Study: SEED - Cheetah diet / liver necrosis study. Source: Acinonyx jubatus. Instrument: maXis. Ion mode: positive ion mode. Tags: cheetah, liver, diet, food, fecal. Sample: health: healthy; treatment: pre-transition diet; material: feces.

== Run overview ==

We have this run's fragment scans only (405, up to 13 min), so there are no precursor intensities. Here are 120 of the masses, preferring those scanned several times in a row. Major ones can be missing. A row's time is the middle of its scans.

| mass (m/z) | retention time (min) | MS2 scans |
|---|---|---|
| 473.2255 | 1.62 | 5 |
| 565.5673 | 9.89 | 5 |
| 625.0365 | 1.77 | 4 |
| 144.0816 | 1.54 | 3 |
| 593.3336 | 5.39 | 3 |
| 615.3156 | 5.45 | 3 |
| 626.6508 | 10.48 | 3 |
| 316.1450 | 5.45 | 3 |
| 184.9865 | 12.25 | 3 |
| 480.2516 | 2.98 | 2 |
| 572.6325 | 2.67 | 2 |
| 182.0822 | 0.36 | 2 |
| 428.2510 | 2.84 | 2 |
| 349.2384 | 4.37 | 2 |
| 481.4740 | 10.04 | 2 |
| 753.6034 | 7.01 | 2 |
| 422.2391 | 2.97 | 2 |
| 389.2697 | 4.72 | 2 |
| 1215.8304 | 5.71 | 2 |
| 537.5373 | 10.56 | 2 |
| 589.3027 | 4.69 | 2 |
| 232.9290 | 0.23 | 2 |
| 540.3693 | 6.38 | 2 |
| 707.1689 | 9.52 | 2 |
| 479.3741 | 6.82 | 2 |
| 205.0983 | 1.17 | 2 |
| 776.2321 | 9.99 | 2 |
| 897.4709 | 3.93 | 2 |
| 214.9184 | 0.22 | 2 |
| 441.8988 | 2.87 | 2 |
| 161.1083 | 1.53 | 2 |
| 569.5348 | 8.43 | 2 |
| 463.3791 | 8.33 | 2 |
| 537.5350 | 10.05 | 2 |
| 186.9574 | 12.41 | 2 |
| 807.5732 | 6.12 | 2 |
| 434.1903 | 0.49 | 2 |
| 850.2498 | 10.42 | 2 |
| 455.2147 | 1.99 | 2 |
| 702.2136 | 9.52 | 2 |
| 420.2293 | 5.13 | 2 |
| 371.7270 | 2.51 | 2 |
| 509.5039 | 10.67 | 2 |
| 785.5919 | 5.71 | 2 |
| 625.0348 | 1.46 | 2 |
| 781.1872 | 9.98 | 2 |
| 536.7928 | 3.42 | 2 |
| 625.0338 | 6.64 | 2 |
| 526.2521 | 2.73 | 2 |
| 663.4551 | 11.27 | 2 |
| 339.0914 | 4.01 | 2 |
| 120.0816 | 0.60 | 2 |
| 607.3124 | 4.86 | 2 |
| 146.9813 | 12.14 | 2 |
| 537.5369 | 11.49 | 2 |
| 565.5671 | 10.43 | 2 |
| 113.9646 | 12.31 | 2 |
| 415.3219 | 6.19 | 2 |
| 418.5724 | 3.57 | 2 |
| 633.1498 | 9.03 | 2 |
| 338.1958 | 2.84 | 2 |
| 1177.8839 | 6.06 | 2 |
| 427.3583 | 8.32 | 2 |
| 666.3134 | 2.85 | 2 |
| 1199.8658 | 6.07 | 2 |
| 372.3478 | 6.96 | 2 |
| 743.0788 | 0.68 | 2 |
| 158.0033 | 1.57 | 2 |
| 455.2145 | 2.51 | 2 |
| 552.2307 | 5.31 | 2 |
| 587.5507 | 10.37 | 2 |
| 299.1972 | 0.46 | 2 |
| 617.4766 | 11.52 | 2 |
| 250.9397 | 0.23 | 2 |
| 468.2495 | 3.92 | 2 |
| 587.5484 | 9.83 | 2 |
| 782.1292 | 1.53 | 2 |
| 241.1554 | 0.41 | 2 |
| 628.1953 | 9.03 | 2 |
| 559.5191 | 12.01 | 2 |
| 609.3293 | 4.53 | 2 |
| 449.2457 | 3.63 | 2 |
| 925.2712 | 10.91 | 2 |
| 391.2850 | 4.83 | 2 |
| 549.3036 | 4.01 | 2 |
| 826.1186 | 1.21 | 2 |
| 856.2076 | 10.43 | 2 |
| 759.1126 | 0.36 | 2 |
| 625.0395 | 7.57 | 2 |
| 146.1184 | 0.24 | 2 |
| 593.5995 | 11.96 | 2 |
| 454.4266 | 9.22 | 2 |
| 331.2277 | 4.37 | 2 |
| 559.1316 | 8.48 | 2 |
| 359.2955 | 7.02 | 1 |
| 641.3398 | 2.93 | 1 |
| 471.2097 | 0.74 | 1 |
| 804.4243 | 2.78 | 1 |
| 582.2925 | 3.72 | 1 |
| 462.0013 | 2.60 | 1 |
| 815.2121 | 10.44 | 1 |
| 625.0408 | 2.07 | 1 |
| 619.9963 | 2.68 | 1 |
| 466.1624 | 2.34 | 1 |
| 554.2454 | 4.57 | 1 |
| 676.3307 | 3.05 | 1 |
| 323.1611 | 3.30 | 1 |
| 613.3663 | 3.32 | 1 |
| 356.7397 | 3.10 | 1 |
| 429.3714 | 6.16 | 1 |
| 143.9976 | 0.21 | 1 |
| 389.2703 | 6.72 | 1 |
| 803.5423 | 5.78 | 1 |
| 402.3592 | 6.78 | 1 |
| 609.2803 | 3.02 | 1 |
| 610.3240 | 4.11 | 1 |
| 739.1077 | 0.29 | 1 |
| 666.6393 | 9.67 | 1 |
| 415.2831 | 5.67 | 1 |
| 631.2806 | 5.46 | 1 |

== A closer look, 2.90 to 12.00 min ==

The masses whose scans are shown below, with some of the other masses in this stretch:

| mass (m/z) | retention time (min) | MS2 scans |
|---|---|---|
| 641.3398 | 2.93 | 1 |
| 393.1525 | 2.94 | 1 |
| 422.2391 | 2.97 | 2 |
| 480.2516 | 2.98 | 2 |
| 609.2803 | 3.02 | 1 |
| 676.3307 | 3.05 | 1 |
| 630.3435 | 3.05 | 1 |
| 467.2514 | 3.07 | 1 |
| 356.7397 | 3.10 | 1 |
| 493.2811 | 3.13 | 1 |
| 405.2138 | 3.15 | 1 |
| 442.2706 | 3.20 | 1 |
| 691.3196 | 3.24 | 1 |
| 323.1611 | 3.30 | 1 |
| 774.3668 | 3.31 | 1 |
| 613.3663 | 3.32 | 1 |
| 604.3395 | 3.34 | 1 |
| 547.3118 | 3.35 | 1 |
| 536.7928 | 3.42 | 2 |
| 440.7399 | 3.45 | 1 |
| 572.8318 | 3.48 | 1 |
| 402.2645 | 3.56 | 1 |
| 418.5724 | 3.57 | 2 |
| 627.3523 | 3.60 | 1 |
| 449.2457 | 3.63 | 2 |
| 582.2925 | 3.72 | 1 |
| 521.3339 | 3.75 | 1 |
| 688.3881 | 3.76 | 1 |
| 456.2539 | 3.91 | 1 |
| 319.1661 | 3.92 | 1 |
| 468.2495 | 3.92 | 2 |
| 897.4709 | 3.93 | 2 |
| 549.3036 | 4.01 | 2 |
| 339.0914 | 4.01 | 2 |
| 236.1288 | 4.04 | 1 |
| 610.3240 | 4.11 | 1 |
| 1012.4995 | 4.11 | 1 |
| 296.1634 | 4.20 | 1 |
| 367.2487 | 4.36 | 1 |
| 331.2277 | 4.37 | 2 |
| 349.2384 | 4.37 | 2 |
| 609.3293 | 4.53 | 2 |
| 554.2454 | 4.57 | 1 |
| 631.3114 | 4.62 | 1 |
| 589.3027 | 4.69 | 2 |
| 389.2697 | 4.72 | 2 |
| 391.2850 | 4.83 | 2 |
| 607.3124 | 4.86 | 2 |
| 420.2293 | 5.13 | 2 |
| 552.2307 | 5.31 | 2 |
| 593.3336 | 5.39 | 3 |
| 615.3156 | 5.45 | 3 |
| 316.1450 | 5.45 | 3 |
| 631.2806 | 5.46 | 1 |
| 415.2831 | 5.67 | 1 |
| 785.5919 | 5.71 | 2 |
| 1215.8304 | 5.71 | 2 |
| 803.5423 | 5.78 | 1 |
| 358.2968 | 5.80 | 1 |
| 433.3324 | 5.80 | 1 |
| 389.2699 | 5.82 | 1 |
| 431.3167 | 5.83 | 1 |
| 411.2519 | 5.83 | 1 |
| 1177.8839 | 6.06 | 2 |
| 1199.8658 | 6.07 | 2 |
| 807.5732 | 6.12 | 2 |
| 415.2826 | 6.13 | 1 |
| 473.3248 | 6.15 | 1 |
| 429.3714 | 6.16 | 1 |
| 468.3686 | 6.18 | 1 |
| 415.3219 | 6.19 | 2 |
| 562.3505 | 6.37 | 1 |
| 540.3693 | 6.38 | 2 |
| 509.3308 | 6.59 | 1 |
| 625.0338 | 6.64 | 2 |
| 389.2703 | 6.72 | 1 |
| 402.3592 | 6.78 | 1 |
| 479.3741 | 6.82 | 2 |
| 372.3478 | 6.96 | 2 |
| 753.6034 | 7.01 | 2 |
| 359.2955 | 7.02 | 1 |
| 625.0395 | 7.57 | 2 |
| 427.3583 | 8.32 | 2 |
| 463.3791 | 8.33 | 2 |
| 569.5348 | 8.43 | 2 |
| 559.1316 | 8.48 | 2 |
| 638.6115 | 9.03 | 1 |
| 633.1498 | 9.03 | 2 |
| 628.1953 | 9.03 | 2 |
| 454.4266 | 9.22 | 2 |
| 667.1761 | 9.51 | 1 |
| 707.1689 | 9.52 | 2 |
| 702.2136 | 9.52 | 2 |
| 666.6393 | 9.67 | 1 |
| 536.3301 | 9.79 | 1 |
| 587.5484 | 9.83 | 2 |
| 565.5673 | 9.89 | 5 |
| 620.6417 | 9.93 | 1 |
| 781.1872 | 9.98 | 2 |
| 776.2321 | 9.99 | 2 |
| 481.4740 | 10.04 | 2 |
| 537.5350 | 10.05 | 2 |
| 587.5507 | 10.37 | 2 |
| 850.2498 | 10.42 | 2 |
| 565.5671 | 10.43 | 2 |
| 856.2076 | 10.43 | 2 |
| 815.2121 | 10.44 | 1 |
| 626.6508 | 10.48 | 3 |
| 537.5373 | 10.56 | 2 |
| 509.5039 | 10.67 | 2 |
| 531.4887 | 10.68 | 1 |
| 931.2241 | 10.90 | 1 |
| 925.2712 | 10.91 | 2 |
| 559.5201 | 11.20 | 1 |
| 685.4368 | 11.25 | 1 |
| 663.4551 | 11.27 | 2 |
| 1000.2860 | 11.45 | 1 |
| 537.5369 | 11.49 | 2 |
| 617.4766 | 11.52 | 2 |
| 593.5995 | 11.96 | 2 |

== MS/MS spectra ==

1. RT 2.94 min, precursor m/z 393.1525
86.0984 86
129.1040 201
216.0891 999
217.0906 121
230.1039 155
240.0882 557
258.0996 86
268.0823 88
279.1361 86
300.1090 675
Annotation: [M+H]+ of C16H20N6O6; best candidate, uncertain: COC(=O)NC(C(=O)OC)C(O)Cc1c(C)nc2n(C)c3nc[nH]c3c(=O)n12. Confidence 0.62.
Candidates for C16H20N6O6 [M+H]+, with the chance of each:
COC(=O)NC(C(=O)OC)C(O)Cc1c(C)nc2n(C)c3nc[nH]c3c(=O)n12, p=62%
COC(=O)NC(CC(O)c1c(C)nc2n(C)c3nc[nH]c3c(=O)n12)C(=O)OC (in silico), p=3%
none of these, p=35%
Peaks:
129.1040: C6H13N2O+
268.0823: C12H14NO6+ (loss of C4H7N5)
300.1090: C11H16N4O6+•

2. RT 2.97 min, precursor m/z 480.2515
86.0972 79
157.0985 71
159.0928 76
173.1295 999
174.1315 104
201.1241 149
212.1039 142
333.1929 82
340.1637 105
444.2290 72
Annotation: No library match. No confident formula. Fragments with one fitting formula: 159.0928 C10H11N2+, 86.0972 C5H12N+.

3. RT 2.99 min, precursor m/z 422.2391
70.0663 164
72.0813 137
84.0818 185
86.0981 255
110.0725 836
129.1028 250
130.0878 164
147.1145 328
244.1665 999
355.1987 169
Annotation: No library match. No confident formula. Fragments with one fitting formula: 130.0878 C6H12NO2+, 84.0818 C5H10N+, 72.0813 C4H10N+, 70.0663 C4H8N+. Possible markers: 84.0818 (lysine or pipecolate immonium), 70.0663 (proline immonium).

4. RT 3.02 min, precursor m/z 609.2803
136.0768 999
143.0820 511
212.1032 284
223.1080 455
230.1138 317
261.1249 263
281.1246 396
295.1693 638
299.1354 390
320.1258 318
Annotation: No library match. No confident formula. Fragments with one fitting formula: 143.0820 C6H11N2O2+, 136.0768 C8H10NO+. Possible markers: 136.0768 (tyrosine immonium).

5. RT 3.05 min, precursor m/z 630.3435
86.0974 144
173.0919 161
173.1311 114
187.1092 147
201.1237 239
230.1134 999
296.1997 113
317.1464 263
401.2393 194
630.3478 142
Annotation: Tentative composition C27H48N7O10+. This scan alone may not settle the call. Confidence 0.60.
Peaks:
86.0974: C5H12N+
187.1092: C8H15N2O3+
201.1237: C9H17N2O3+
230.1134: C7H14N6O3+•
296.1997: C15H26N3O3+
630.3478: C27H48N7O10+ precursor

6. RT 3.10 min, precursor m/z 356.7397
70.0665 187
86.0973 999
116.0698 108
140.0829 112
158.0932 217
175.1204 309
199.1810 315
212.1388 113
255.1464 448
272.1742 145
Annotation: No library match. No confident formula. Fragments with one fitting formula: 86.0973 C5H12N+, 70.0665 C4H8N+. Possible markers: 86.0973 (leucine or isoleucine immonium), 70.0665 (proline immonium).

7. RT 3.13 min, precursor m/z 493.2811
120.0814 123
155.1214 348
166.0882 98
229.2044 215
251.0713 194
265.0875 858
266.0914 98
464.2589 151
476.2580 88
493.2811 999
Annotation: Likely formula C28H36N4O4 ([M+H]+, ion C28H37N4O4+). Confidence 0.89.
Candidates for C28H36N4O4 [M+H]+, with the chance of each:
O=C1C2c3cc(ccc3OC2c2ccc(O)cc2)C2CC(O)=NCCCN1CCCCNCCCN2, p=27%
O=C1CC2NCCCNCCCCN(CCCN1)C(=O)C=Cc1ccc(O)c(c1)Oc1ccc2cc1, p=15%
O=C1CC2NCCCNCCCCN(CCCN1)C(=O)C1c3c(cccc32)OC1c1ccc(O)cc1, p=14%
none of these, p=44%
Peaks:
120.0814: C8H10N+
166.0882: C9H12NO2+
229.2044: C11H25N4O+
251.0713: C16H11O3+
265.0875: C17H13O3+
464.2589: C27H34N3O4+ (loss of CH3N)
476.2580: C28H34N3O4+ (loss of NH3)
493.2811: C28H37N4O4+ precursor

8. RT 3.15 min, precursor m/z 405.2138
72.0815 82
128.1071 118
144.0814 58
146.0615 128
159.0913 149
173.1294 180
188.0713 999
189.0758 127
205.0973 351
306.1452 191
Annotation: [M+H]+ of C20H28N4O5; probably CC(C)C(N)C(=O)NC(C(=O)NC(Cc1c[nH]c2ccccc12)C(=O)O)C(C)O or a near isomer. Confidence 0.73. Class: Polypeptides.
Peaks:
72.0815: C4H10N+
128.1071: C7H14NO+
144.0814: C10H10N+
146.0615: C9H8NO+
173.1294: C8H17N2O2+
188.0713: C11H10NO2+
205.0973: C11H13N2O2+
306.1452: C15H20N3O4+ (loss of C5H9NO)

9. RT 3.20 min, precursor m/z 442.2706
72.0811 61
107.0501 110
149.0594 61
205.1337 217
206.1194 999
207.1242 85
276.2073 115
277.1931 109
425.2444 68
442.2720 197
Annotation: Likely formula C25H35N3O4 ([M+H]+, ion C25H36N3O4+). Confidence 0.85. Class: Phenols.
Candidates for C25H35N3O4 [M+H]+, with the chance of each:
NCCCCN(CCCNC(=O)CCc1ccc(O)cc1)C(=O)CCc1ccc(O)cc1 (in silico), p=11%
O=C(CCc1ccc(O)cc1)NCCCCNCCCNC(=O)CCc1ccc(O)cc1 (in silico), p=5%
none of these, p=84%
Peaks:
72.0811: C4H10N+
107.0501: C7H7O+
205.1337: C12H17N2O+
206.1194: C12H16NO2+
276.2073: C16H26N3O+ (loss of C9H10O3)
277.1931: C16H25N2O2+ (loss of C9H11NO2)
425.2444: C25H33N2O4+ (loss of NH3)
442.2720: C25H36N3O4+ precursor

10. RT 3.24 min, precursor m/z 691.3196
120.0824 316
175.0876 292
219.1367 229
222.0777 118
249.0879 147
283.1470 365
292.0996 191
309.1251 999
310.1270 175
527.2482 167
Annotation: Tentative composition C33H47N4O12+. Confidence 0.71.
Peaks:
120.0824: C8H10N+
175.0876: C10H11N2O+
219.1367: C9H19N2O4+
222.0777: C11H12NO4+
249.0879: C12H13N2O4+
283.1470: C17H19N2O2+
309.1251: C18H17N2O3+
527.2482: C24H37N3O10+•

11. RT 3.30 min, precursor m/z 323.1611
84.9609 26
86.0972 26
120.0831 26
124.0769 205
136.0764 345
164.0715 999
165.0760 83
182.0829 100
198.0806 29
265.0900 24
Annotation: Tentative composition C16H23N2O5+. Confidence 0.51.
Peaks:
124.0769: C7H10NO+ (loss of C9H13NO4)
136.0764: C8H10NO+ (loss of C8H13NO4)
164.0715: C9H10NO2+ (loss of C7H13NO3)
182.0829: C9H12NO3+ (loss of C7H11NO2)

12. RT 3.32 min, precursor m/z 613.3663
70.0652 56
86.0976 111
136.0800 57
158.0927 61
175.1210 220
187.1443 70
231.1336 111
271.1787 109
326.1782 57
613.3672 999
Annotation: Likely formula C27H48N8O8 ([M+H]+, ion C27H49N8O8+). Confidence 0.80. Class: Polypeptides. This scan alone may not settle the call.
Peaks:
70.0652: C4H8N+
86.0976: C5H12N+
158.0927: C6H12N3O2+
271.1787: C12H23N4O3+
326.1782: C20H24NO3+
613.3672: C27H49N8O8+ precursor

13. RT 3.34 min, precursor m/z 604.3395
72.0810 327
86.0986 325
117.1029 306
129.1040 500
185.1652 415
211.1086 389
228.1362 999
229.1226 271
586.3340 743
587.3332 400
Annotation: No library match. No confident formula. Fragments with one fitting formula: 129.1040 C6H13N2O+, 117.1029 C5H13N2O+, 72.0810 C4H10N+.

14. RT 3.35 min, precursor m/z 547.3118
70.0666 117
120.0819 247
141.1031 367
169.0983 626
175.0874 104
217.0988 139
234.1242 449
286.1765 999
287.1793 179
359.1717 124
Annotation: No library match. No confident formula. Fragments with one fitting formula: 120.0819 C8H10N+, 70.0666 C4H8N+. Possible markers: 120.0819 (phenylalanine immonium).

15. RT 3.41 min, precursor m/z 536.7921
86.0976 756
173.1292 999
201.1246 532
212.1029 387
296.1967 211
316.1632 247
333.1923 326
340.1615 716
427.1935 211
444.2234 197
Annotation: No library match. No confident formula. Fragments with one fitting formula: 86.0976 C5H12N+. Possible markers: 86.0976 (leucine or isoleucine immonium).

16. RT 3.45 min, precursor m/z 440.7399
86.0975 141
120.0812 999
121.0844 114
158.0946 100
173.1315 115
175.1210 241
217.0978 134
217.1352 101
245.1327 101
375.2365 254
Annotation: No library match. No confident formula. Fragments with one fitting formula: 120.0812 C8H10N+, 86.0975 C5H12N+. Possible markers: 120.0812 (phenylalanine immonium).

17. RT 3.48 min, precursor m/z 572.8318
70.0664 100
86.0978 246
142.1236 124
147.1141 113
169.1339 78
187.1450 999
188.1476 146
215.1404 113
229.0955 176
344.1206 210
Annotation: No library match. No confident formula. Fragments with one fitting formula: 86.0978 C5H12N+, 70.0664 C4H8N+. Possible markers: 86.0978 (leucine or isoleucine immonium).

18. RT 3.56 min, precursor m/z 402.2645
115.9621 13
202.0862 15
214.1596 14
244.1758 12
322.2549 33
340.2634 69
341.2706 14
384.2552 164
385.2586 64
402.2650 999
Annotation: Tentative composition C24H36NO4+. This scan alone may not settle the call. Confidence 0.81.
Candidates for C24H35NO4 [M+H]+, with the chance of each:
Aspochalasin M, CC1=CC2C=C(C)C(C)C3C(CC(C)C)NC(=O)C23C(=O)CCC(O)C(=O)CC1, p=9%
Aspergillin PZ, CC1=CC2C3C(CC(=O)C24C(=O)NC(CC(C)C)C4C1C)C1OC3(C)CCC1O, p=6%
Aspochalasin D, CC1=CC2C=C(C)C(C)C3C(CC(C)C)N=C(O)C23C(=O)C=CC(O)C(O)CC1, p=4%
none of these, p=81%
Peaks:
214.1596: C15H20N+ (loss of C9H16O4)
322.2549: C23H32N+ (loss of CH4O4)
384.2552: C24H34NO3+ (loss of H2O)
402.2650: C24H36NO4+ precursor

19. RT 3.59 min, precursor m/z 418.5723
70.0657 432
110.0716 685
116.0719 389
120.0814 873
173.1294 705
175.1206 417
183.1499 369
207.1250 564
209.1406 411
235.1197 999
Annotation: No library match. No confident formula. Fragments with one fitting formula: 120.0814 C8H10N+, 116.0719 C5H10NO2+, 110.0716 C5H8N3+, 70.0657 C4H8N+. Possible markers: 120.0814 (phenylalanine immonium), 110.0716 (histidine immonium), 70.0657 (proline immonium).

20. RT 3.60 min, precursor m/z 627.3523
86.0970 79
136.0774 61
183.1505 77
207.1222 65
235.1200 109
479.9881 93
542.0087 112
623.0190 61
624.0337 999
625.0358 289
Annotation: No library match. No confident formula. Fragments with one fitting formula: 136.0774 C8H10NO+, 86.0970 C5H12N+.

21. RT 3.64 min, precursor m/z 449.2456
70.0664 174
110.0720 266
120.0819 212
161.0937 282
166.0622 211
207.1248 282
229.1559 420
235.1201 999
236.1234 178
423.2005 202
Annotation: Likely magnesium adduct ion: MgC17H37N4O8+. Confidence 0.81.

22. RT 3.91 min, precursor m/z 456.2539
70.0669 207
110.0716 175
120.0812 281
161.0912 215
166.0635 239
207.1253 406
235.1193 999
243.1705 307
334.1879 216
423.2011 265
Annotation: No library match. No confident formula. Fragments with one fitting formula: 120.0812 C8H10N+, 110.0716 C5H8N3+. Possible markers: 120.0812 (phenylalanine immonium), 110.0716 (histidine immonium).

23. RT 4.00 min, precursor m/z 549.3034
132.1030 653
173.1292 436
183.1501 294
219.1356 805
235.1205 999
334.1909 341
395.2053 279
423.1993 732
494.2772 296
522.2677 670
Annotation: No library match. No confident formula. Fragments with one fitting formula: 132.1030 C6H14NO2+.

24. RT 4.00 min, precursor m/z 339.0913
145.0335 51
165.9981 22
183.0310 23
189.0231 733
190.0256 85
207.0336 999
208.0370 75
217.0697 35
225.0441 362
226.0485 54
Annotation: Reads as siloxane background ion. Confidence 0.95.

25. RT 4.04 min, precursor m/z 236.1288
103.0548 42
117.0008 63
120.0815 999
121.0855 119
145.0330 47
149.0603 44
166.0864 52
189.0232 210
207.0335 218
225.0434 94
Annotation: Tentative composition C13H18NO3+. This spectrum alone may not be enough to confirm it. Confidence 0.72.
Candidates for C13H17NO3 [M+H]+, with the chance of each:
Phe-C4:0, CCCC(=O)NC(Cc1ccccc1)C(=O)O, p=36%
2-(2-methylpropanoylamino)-3-phenylpropanoic acid, CC(C)C(=O)NC(Cc1ccccc1)C(=O)O, p=4%
none of these, p=60%
Peaks:
103.0548: C8H7+ (loss of C5H11NO3)
120.0815: C8H10N+ (loss of C5H8O3)
149.0603: C9H9O2+ (loss of C4H9NO)
166.0864: C9H12NO2+ (loss of C4H6O)

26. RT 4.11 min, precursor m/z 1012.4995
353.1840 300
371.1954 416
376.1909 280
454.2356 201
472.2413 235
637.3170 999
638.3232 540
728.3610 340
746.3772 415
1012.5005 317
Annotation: Likely formula C48H69N9O15 ([M+H]+, ion C48H70N9O15+). Confidence 0.80.

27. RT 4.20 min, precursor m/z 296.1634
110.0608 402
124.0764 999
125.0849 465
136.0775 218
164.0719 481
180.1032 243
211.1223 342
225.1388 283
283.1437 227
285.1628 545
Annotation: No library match. No confident formula. Fragments with one fitting formula: 136.0775 C8H10NO+. Possible markers: 136.0775 (tyrosine immonium).

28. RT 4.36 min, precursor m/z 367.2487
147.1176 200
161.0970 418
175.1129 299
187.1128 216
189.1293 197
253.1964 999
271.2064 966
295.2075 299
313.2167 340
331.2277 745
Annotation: [M+H]+ of C21H34O5; best candidate, uncertain: Cortolone, CC12CCC(O)CC1CCC1C2C(=O)CC2(C)C1CCC2(O)C(O)CO. Confidence 0.56. Class: Steroids and steroid derivatives.
Candidates for C21H34O5 [M+H]+, with the chance of each:
Cortolone, CC12CCC(O)CC1CCC1C2C(=O)CC2(C)C1CCC2(O)C(O)CO, p=56%
none of these, p=44%
Peaks:
147.1176: C11H15+
161.0970: C11H13O+
175.1129: C12H15O+ (loss of C9H20O4)
187.1128: C13H15O+
189.1293: C13H17O+ (loss of C8H18O4)
253.1964: C19H25+
271.2064: C19H27O+
295.2075: C21H27O+
313.2167: C21H29O2+ (loss of 3 H2O)
331.2277: C21H31O3+ (loss of 2 H2O)

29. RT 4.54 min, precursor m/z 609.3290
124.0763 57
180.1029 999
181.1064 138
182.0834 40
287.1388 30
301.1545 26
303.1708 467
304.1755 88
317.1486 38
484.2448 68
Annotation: Likely formula C33H44N4O7 ([M+H]+, ion C33H45N4O7+). Confidence 0.87. Class: Tetrapyrroles and derivatives.
Peaks:
124.0763: C7H10NO+
180.1029: C10H14NO2+
303.1708: C17H23N2O3+
484.2448: C26H34N3O6+ (loss of C7H11NO)

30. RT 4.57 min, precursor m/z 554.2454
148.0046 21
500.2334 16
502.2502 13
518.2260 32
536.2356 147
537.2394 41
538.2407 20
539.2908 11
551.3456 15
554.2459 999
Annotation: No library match. No confident formula. Mass differences fit H2O to 536.2356, 2 H2O to 518.2260.

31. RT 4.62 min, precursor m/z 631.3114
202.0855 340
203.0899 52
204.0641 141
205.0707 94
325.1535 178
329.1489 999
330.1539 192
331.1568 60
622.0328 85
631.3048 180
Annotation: Tentative composition C33H44N4NaO7+. Confidence 0.51.
Candidates for C33H44N4O7 [M+Na]+, with the chance of each:
CCC1=C(C)C(Cc2[nH]c(Cc3[nH]c(CC4NC(=O)C(C)=C4CCO)c(C)c3CCC(=O)O)c(CCC(=O)O)c2C)NC1=O, p=25%
none of these, p=75%
Peaks:
202.0855: C10H13NNaO2+
204.0641: C9H11NNaO3+

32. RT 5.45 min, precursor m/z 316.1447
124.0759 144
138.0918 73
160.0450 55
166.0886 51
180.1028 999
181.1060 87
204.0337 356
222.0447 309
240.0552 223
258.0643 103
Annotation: Likely calcium adduct ion: CaC13H26NO5+. Confidence 0.51.

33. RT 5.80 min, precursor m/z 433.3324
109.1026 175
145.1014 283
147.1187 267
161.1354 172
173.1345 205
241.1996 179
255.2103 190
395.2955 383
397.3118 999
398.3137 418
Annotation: [M+H-H2O]+ of C27H46O5; probably trihydroxycholestanoic acid, CC(CCCC(C)C1CCC2C3C(O)CC4CC(O)CCC4(C)C3CC(O)C12C)C(=O)O or a near isomer. Confidence 0.81. Class: Steroids and steroid derivatives.
Candidates, with the chance of each:
trihydroxycholestanoic acid, CC(CCCC(C)C1CCC2C3C(O)CC4CC(O)CCC4(C)C3CC(O)C12C)C(=O)O as [M+H-H2O]+, p=13%
3beta,7alpha-Dihydroxy-5-cholestenoate, CC(CCCC(C)C1CCC2C3C(O)C=C4CC(O)CCC4(C)C3CCC12C)C(=O)O as [M+H]+, p=4%
3beta,4beta-dihydroxycholest-5-en-26-oate, CC(CCCC(C)C1CCC2C3CC=C4C(O)C(O)CCC4(C)C3CCC12C)C(=O)O as [M+H]+, p=4%
none of these, p=79%
Peaks:
109.1026: C8H13+
145.1014: C11H13+
147.1187: C11H15+
173.1345: C13H17+
397.3118: C27H41O2+ (loss of 2 H2O)

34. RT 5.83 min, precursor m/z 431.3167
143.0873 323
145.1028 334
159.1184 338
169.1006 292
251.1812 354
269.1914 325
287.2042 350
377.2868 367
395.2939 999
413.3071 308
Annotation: Composition C27H43O4+; not identified further. Confidence 1.00. Class: Steroids and steroid derivatives.
Candidates, with the chance of each:
CC(CCCC(C)C1CCC2C3C(O)CC4CC(O)C(O)CC4(C)C3CC(O)C12C)C(=O)O as [M+H-2H2O]+, p=13%
CC1=C(CCC(C)CO)OC2CC3C4CCC5CC(O)CCC5(C)C4CC(=O)C3(C)C12 as [M+H]+, p=5%
none of these, p=82%
Peaks:
143.0873: C11H11+
145.1028: C11H13+
159.1184: C12H15+
269.1914: C19H25O+ (loss of C8H18O3)
287.2042: C19H27O2+ (loss of C8H16O2)
377.2868: C27H37O+ (loss of 3 H2O)
413.3071: C27H41O3+ (loss of H2O)

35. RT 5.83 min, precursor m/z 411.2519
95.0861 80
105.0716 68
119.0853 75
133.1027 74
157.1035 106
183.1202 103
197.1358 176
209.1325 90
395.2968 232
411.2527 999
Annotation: Composition C24H36NaO4+; not identified further. This scan alone may not settle the call.

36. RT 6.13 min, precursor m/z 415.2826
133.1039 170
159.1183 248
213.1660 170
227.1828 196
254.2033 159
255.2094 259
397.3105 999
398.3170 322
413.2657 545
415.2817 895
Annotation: Composition C24H40NaO4+; not identified further.

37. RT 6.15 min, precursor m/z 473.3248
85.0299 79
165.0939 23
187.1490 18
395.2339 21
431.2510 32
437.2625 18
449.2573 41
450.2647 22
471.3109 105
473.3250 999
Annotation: Tentative composition C27H46NaO5+.

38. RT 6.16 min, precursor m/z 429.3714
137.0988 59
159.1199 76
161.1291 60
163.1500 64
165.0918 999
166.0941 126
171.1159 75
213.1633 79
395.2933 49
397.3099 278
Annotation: Likely formula C29H48O2 ([M+H]+, ion C29H49O2+). Confidence 0.76. Class: Prenol lipids. This scan alone may not settle the call.
Candidates for C29H48O2 [M+H]+, with the chance of each:
Cc1c(C)c2c(c(C)c1O)CCC(C)(C=CCC(C)CCCC(C)CCCC(C)C)O2, p=15%
Cc1c(C)c2c(c(C)c1O)CCC(C)(CCCC(C)CCCC(C)CCC1CC1C)O2, p=4%
C=C(C)C(CCC(C)CCCC(C)C)CCC1(C)CCc2c(C)c(O)c(C)c(C)c2O1, p=4%
CCCCCCCCCCCCCC=CCC1(C)CCc2c(C)c(O)c(C)c(C)c2O1, p=3%
none of these, p=74%
Peaks:
163.1500: C12H19+
165.0918: C10H13O2+

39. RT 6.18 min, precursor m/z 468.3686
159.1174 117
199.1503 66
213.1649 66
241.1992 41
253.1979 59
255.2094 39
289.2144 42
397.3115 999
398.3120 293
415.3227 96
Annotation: Formula C27H46O5, ion [M+NH4]+. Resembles trihydroxycholestanoic acid (CC(CCCC(C)C1CCC2C3C(O)CC4CC(O)CCC4(C)C3CC(O)C12C)C(=O)O) but not peak for peak; possibly an isomer. Ambiguous: CCC1C(O)C2C(CC(O)C3(C)C(C(C)CC(C)C(=O)O)CCC23)C2(C)CCC(O)CC12 fits too. (Lipids and lipid-like molecules > Steroids and steroid derivatives).
Peaks:
159.1174: C12H15+
199.1503: C15H19+
213.1649: C16H21+
253.1979: C19H25+
397.3115: C27H41O2+
415.3227: C27H43O3+ (loss of 2 H2O + NH3)

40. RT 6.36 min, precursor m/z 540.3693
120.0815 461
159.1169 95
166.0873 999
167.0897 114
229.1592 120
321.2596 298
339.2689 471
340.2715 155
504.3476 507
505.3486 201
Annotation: Neutral formula C33H49NO5 ([M+H]+); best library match Phe-DCA, SMILES CC(CCC(=O)NC(Cc1ccccc1)C(=O)O)C1CCC2C3CCC4CC(O)CCC4(C)C3CC(O)C12C. The isomer Phenylalanine conjugated chenodeoxycholic acid (CC(CCC(=O)NC(Cc1ccccc1)C(=O)O)C1CCC2C3C(O)CC4CC(O)CCC4(C)C3CCC12C) fits about as well.
Peaks:
120.0815: C8H10N+
159.1169: C12H15+
166.0873: C9H12NO2+
229.1592: C16H21O+
321.2596: C24H33+
339.2689: C24H35O+
504.3476: C33H46NO3+ (loss of 2 H2O)

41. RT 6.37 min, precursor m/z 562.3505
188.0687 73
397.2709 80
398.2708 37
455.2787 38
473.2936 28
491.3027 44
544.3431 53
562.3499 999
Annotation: Elutes with scan 40, and the two masses fit one molecule, C33H49NO5, as [M+H]+ there and [M+Na]+ here. That would make the ion C33H49NNaO5+.
Peaks:
188.0687: C9H11NNaO2+
455.2787: C26H40NaO5+ (loss of C7H9N)
491.3027: C29H42NNaO4+•
544.3431: C33H47NNaO4+ (loss of H2O)
562.3499: C33H49NNaO5+ precursor

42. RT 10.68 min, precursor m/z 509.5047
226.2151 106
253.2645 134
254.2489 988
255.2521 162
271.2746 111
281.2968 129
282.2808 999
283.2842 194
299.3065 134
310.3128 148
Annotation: [M+H]+ of C32H64N2O2; a weak lead is N-[2-(tetradecanoylamino)ethyl]hexadecanamide, CCCCCCCCCCCCCCCC(=O)NCCNC(=O)CCCCCCCCCCCCC or something close to it. Confidence 0.50. Class: Fatty Acyls.
Peaks:
253.2645: C16H33N2+
254.2489: C16H32NO+
271.2746: C16H35N2O+
281.2968: C18H37N2+
282.2808: C18H36NO+
299.3065: C18H39N2O+
310.3128: C20H40NO+ (loss of C12H25NO)

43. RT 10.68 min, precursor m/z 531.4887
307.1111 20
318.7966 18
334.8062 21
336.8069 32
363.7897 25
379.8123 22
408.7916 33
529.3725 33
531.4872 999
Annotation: Elutes with scan 42, and together they fit one molecule, C32H64N2O2, as [M+H]+ there and [M+Na]+ here. So this ion is probably C32H64N2NaO2+.

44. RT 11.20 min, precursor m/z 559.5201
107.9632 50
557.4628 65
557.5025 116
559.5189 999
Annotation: Reads as inorganic or metal-containing ion. This scan alone may not settle the call. Confidence 0.78.

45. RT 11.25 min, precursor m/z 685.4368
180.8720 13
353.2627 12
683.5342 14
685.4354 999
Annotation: Composition C42H63NaO4P+; not identified further. Another ion of the same compound would help confirm this.

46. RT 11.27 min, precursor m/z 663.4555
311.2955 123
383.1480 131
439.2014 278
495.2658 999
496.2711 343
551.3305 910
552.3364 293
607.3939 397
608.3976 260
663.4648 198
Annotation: Tentative composition C42H64O4P+. Another ion of the same compound would help confirm this.

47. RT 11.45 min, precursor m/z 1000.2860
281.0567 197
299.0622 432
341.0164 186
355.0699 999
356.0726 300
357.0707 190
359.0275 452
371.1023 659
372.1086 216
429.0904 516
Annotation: Reads as siloxane background ion. Confidence 0.95.

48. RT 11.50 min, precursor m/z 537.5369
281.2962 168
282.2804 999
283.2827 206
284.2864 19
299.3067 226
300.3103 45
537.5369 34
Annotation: [M+H]+ of C34H68N2O2; a weak lead is N-[2-(hexadecanoylamino)ethyl]hexadecanamide, CCCCCCCCCCCCCCCC(=O)NCCNC(=O)CCCCCCCCCCCCCCC or something close to it. Confidence 0.68. Class: Fatty Acyls.
Peaks:
281.2962: C18H37N2+
282.2804: C18H36NO+
299.3067: C18H39N2O+
537.5369: C34H69N2O2+ precursor

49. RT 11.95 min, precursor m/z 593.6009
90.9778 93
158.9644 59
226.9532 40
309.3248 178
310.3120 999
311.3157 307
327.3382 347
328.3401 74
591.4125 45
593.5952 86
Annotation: Tentative composition C38H77N2O2+. This spectrum alone may not be enough to confirm it. Confidence 0.61.
Candidates for C38H76N2O2 [M+H]+, with the chance of each:
CCCCCCCCCCCCCCCCCC(=O)NCCNC(=O)CCCCCCCCCCCCCCCCC, p=39%
none of these, p=61%
Peaks:
310.3120: C20H40NO+
327.3382: C20H43N2O+
593.5952: C38H77N2O2+ precursor

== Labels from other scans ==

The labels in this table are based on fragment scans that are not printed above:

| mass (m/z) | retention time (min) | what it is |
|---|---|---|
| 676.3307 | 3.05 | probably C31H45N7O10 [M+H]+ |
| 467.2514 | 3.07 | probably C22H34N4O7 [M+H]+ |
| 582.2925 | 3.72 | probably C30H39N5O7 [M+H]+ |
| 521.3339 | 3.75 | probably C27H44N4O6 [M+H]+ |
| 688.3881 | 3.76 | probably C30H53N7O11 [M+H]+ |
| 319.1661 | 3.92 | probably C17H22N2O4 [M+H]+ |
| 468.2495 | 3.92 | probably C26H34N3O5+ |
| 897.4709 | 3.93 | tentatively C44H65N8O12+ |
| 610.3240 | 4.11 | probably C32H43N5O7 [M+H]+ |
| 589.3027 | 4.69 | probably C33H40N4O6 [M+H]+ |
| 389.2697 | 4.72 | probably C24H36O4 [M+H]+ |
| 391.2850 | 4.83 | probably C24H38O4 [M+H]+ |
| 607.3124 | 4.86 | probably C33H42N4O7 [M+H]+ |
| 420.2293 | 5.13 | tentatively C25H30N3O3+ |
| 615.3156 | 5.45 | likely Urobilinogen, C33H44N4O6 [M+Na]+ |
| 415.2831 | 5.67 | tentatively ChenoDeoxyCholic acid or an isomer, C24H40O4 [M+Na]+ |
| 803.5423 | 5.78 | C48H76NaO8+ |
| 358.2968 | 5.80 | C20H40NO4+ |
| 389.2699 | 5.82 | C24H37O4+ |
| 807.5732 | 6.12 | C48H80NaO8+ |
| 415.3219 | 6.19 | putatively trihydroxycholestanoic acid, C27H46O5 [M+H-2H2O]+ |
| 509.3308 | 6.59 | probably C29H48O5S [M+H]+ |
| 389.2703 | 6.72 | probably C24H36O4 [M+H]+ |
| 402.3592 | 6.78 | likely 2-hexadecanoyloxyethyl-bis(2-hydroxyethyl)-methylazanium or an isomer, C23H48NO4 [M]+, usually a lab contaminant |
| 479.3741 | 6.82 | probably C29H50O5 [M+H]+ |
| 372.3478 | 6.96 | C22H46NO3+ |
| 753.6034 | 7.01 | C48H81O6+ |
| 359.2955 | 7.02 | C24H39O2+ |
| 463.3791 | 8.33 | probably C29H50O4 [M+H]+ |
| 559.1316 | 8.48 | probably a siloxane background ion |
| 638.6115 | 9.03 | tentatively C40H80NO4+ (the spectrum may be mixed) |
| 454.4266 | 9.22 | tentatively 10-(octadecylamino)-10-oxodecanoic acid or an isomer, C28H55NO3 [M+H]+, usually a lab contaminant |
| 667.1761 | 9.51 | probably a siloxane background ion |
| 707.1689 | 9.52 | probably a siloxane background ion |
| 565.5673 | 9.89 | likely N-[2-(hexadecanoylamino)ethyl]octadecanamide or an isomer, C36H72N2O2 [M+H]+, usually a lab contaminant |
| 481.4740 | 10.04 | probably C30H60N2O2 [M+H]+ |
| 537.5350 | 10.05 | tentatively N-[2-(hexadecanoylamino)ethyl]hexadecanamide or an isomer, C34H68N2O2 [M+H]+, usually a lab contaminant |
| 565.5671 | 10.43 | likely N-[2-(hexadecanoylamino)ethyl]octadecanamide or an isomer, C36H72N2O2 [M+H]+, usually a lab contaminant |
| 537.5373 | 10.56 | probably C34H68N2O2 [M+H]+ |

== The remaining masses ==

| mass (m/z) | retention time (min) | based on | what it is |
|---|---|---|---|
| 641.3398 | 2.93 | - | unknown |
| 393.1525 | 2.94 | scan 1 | tentatively COC(=O)NC(C(=O)OC)C(O)Cc1c(C)nc2n(C)c3nc[nH]c3c(=O)n12, C16H20N6O6 [M+H]+ |
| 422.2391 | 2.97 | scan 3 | unknown |
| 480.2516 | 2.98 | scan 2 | unknown |
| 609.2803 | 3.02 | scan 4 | unknown |
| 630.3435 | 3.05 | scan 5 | tentatively C27H48N7O10+ |
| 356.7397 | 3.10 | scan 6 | unknown |
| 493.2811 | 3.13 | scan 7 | probably C28H36N4O4 [M+H]+ |
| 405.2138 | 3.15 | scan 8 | likely CC(C)C(N)C(=O)NC(C(=O)NC(Cc1c[nH]c2ccccc12)C(=O)O)C(C)O or an isomer, C20H28N4O5 [M+H]+ |
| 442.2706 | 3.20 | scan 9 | probably C25H35N3O4 [M+H]+ |
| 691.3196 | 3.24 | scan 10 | tentatively C33H47N4O12+ |
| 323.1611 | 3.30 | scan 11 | tentatively C16H23N2O5+ |
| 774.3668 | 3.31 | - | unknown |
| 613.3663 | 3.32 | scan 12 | probably C27H48N8O8 [M+H]+ |
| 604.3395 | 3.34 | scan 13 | unknown |
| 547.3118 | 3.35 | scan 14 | unknown |
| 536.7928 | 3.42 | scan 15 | unknown |
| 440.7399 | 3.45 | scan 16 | unknown |
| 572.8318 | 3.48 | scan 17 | unknown |
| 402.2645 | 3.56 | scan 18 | tentatively C24H36NO4+ |
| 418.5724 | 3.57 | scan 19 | unknown |
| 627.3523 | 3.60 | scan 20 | unknown |
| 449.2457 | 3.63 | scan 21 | probably a magnesium adduct ion |
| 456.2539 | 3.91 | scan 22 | unknown |
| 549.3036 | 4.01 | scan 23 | unknown |
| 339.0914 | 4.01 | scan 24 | probably a siloxane background ion |
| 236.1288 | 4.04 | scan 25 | tentatively C13H18NO3+ |
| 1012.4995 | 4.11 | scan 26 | probably C48H69N9O15 [M+H]+ |
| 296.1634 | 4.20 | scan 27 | unknown |
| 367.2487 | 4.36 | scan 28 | tentatively Cortolone, C21H34O5 [M+H]+ |
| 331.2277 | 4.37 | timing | probably [M+H-2H2O]+ of the molecule that gives 367.2487 (tentatively Cortolone) |
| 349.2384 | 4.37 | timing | probably [M+H-H2O]+ of the molecule that gives 367.2487 (tentatively Cortolone) |
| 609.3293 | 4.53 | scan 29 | probably C33H44N4O7 [M+H]+ |
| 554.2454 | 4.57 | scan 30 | unknown |
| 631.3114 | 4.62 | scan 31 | tentatively C33H44N4NaO7+ |
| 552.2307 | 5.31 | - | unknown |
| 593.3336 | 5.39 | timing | probably [M+H]+ of the molecule that gives 615.3156 (likely Urobilinogen) |
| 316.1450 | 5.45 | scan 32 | probably a calcium adduct ion |
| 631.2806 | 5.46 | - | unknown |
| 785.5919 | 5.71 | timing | probably [2M+H]+ of the molecule that gives 415.2831 (tentatively ChenoDeoxyCholic acid or an isomer) |
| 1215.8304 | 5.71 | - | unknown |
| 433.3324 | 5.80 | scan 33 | likely trihydroxycholestanoic acid or an isomer, C27H46O5 [M+H-H2O]+ |
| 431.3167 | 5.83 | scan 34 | C27H43O4+ |
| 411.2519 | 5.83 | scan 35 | probably C24H36NaO4+ |
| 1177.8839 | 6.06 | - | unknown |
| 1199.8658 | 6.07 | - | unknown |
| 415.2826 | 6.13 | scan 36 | probably C24H40NaO4+ |
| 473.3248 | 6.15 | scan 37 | tentatively C27H46NaO5+ |
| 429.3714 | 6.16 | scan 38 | probably C29H48O2 [M+H]+ |
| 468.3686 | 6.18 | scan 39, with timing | probably [M+NH4]+ of the molecule that gives 415.3219 (putatively trihydroxycholestanoic acid) |
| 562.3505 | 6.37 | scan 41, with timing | probably [M+Na]+ of the molecule that gives 540.3693 (putatively Phe-DCA or an isomer) |
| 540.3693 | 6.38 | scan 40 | putatively Phe-DCA or an isomer, C33H49NO5 [M+H]+ |
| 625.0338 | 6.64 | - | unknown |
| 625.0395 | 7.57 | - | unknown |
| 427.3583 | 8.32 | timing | probably [M+H-2H2O]+ of the molecule that gives 463.3791 (C29H50O4) |
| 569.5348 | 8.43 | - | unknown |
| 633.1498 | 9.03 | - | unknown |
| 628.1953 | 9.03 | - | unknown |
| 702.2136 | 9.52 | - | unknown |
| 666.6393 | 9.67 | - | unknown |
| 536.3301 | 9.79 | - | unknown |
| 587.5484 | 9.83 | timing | probably [M+Na]+ of the molecule that gives 565.5673 (likely N-[2-(hexadecanoylamino)ethyl]octadecanamide or an isomer), usually a lab contaminant |
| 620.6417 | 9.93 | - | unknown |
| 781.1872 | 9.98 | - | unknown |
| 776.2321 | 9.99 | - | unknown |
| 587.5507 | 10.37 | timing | probably [M+Na]+ of the molecule that gives 565.5671 (likely N-[2-(hexadecanoylamino)ethyl]octadecanamide or an isomer), usually a lab contaminant |
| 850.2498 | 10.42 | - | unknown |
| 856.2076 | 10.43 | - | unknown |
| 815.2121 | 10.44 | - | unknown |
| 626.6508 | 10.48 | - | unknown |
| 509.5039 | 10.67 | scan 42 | tentatively N-[2-(tetradecanoylamino)ethyl]hexadecanamide or an isomer, C32H64N2O2 [M+H]+, usually a lab contaminant |
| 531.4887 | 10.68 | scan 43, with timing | probably [M+Na]+ of the molecule that gives 509.5039 (C32H64N2O2), usually a lab contaminant |
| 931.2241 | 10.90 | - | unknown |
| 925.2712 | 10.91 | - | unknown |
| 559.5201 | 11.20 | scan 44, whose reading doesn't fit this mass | unknown |
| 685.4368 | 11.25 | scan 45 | probably C42H63NaO4P+ |
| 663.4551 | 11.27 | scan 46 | tentatively C42H64O4P+ |
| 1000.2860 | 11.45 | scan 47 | probably a siloxane background ion |
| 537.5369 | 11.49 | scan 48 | tentatively N-[2-(hexadecanoylamino)ethyl]hexadecanamide or an isomer, C34H68N2O2 [M+H]+, usually a lab contaminant |
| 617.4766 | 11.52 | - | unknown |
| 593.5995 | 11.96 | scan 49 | tentatively C38H77N2O2+ |

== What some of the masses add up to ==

- At 4.36 min, 3 masses probably come from one molecule, tentatively Cortolone (C21H34O5): 367.2487 [M+H]+, 349.2384 [M+H-H2O]+ and 331.2277 [M+H-2H2O]+.
- At 5.45 min, 2 masses probably come from one molecule, likely Urobilinogen (C33H44N4O6): 615.3156 [M+Na]+ and 593.3336 [M+H]+.
- At 5.67 min, 2 masses probably come from one molecule, tentatively ChenoDeoxyCholic acid or an isomer (C24H40O4): 415.2831 [M+Na]+ and 785.5919 [2M+H]+.
- At 6.19 min, 2 masses probably come from one molecule, putatively trihydroxycholestanoic acid (C27H46O5): 415.3219 [M+H-2H2O]+ and 468.3686 [M+NH4]+.
- At 6.38 min, 2 masses probably come from one molecule, putatively Phe-DCA or an isomer (C33H49NO5): 540.3693 [M+H]+ and 562.3505 [M+Na]+.
- At 8.33 min, 2 masses probably come from one molecule, C29H50O4: 463.3791 [M+H]+ and 427.3583 [M+H-2H2O]+.
- At 9.89 min, 2 masses probably come from one molecule, likely N-[2-(hexadecanoylamino)ethyl]octadecanamide or an isomer (C36H72N2O2), usually a lab contaminant: 565.5673 [M+H]+ and 587.5484 [M+Na]+.
- At 10.43 min, 2 masses probably come from one molecule, likely N-[2-(hexadecanoylamino)ethyl]octadecanamide or an isomer (C36H72N2O2), usually a lab contaminant: 565.5671 [M+H]+ and 587.5507 [M+Na]+.
- At 10.67 min, 2 masses probably come from one molecule, tentatively N-[2-(tetradecanoylamino)ethyl]hexadecanamide or an isomer (C32H64N2O2), usually a lab contaminant: 509.5039 [M+H]+ and 531.4887 [M+Na]+.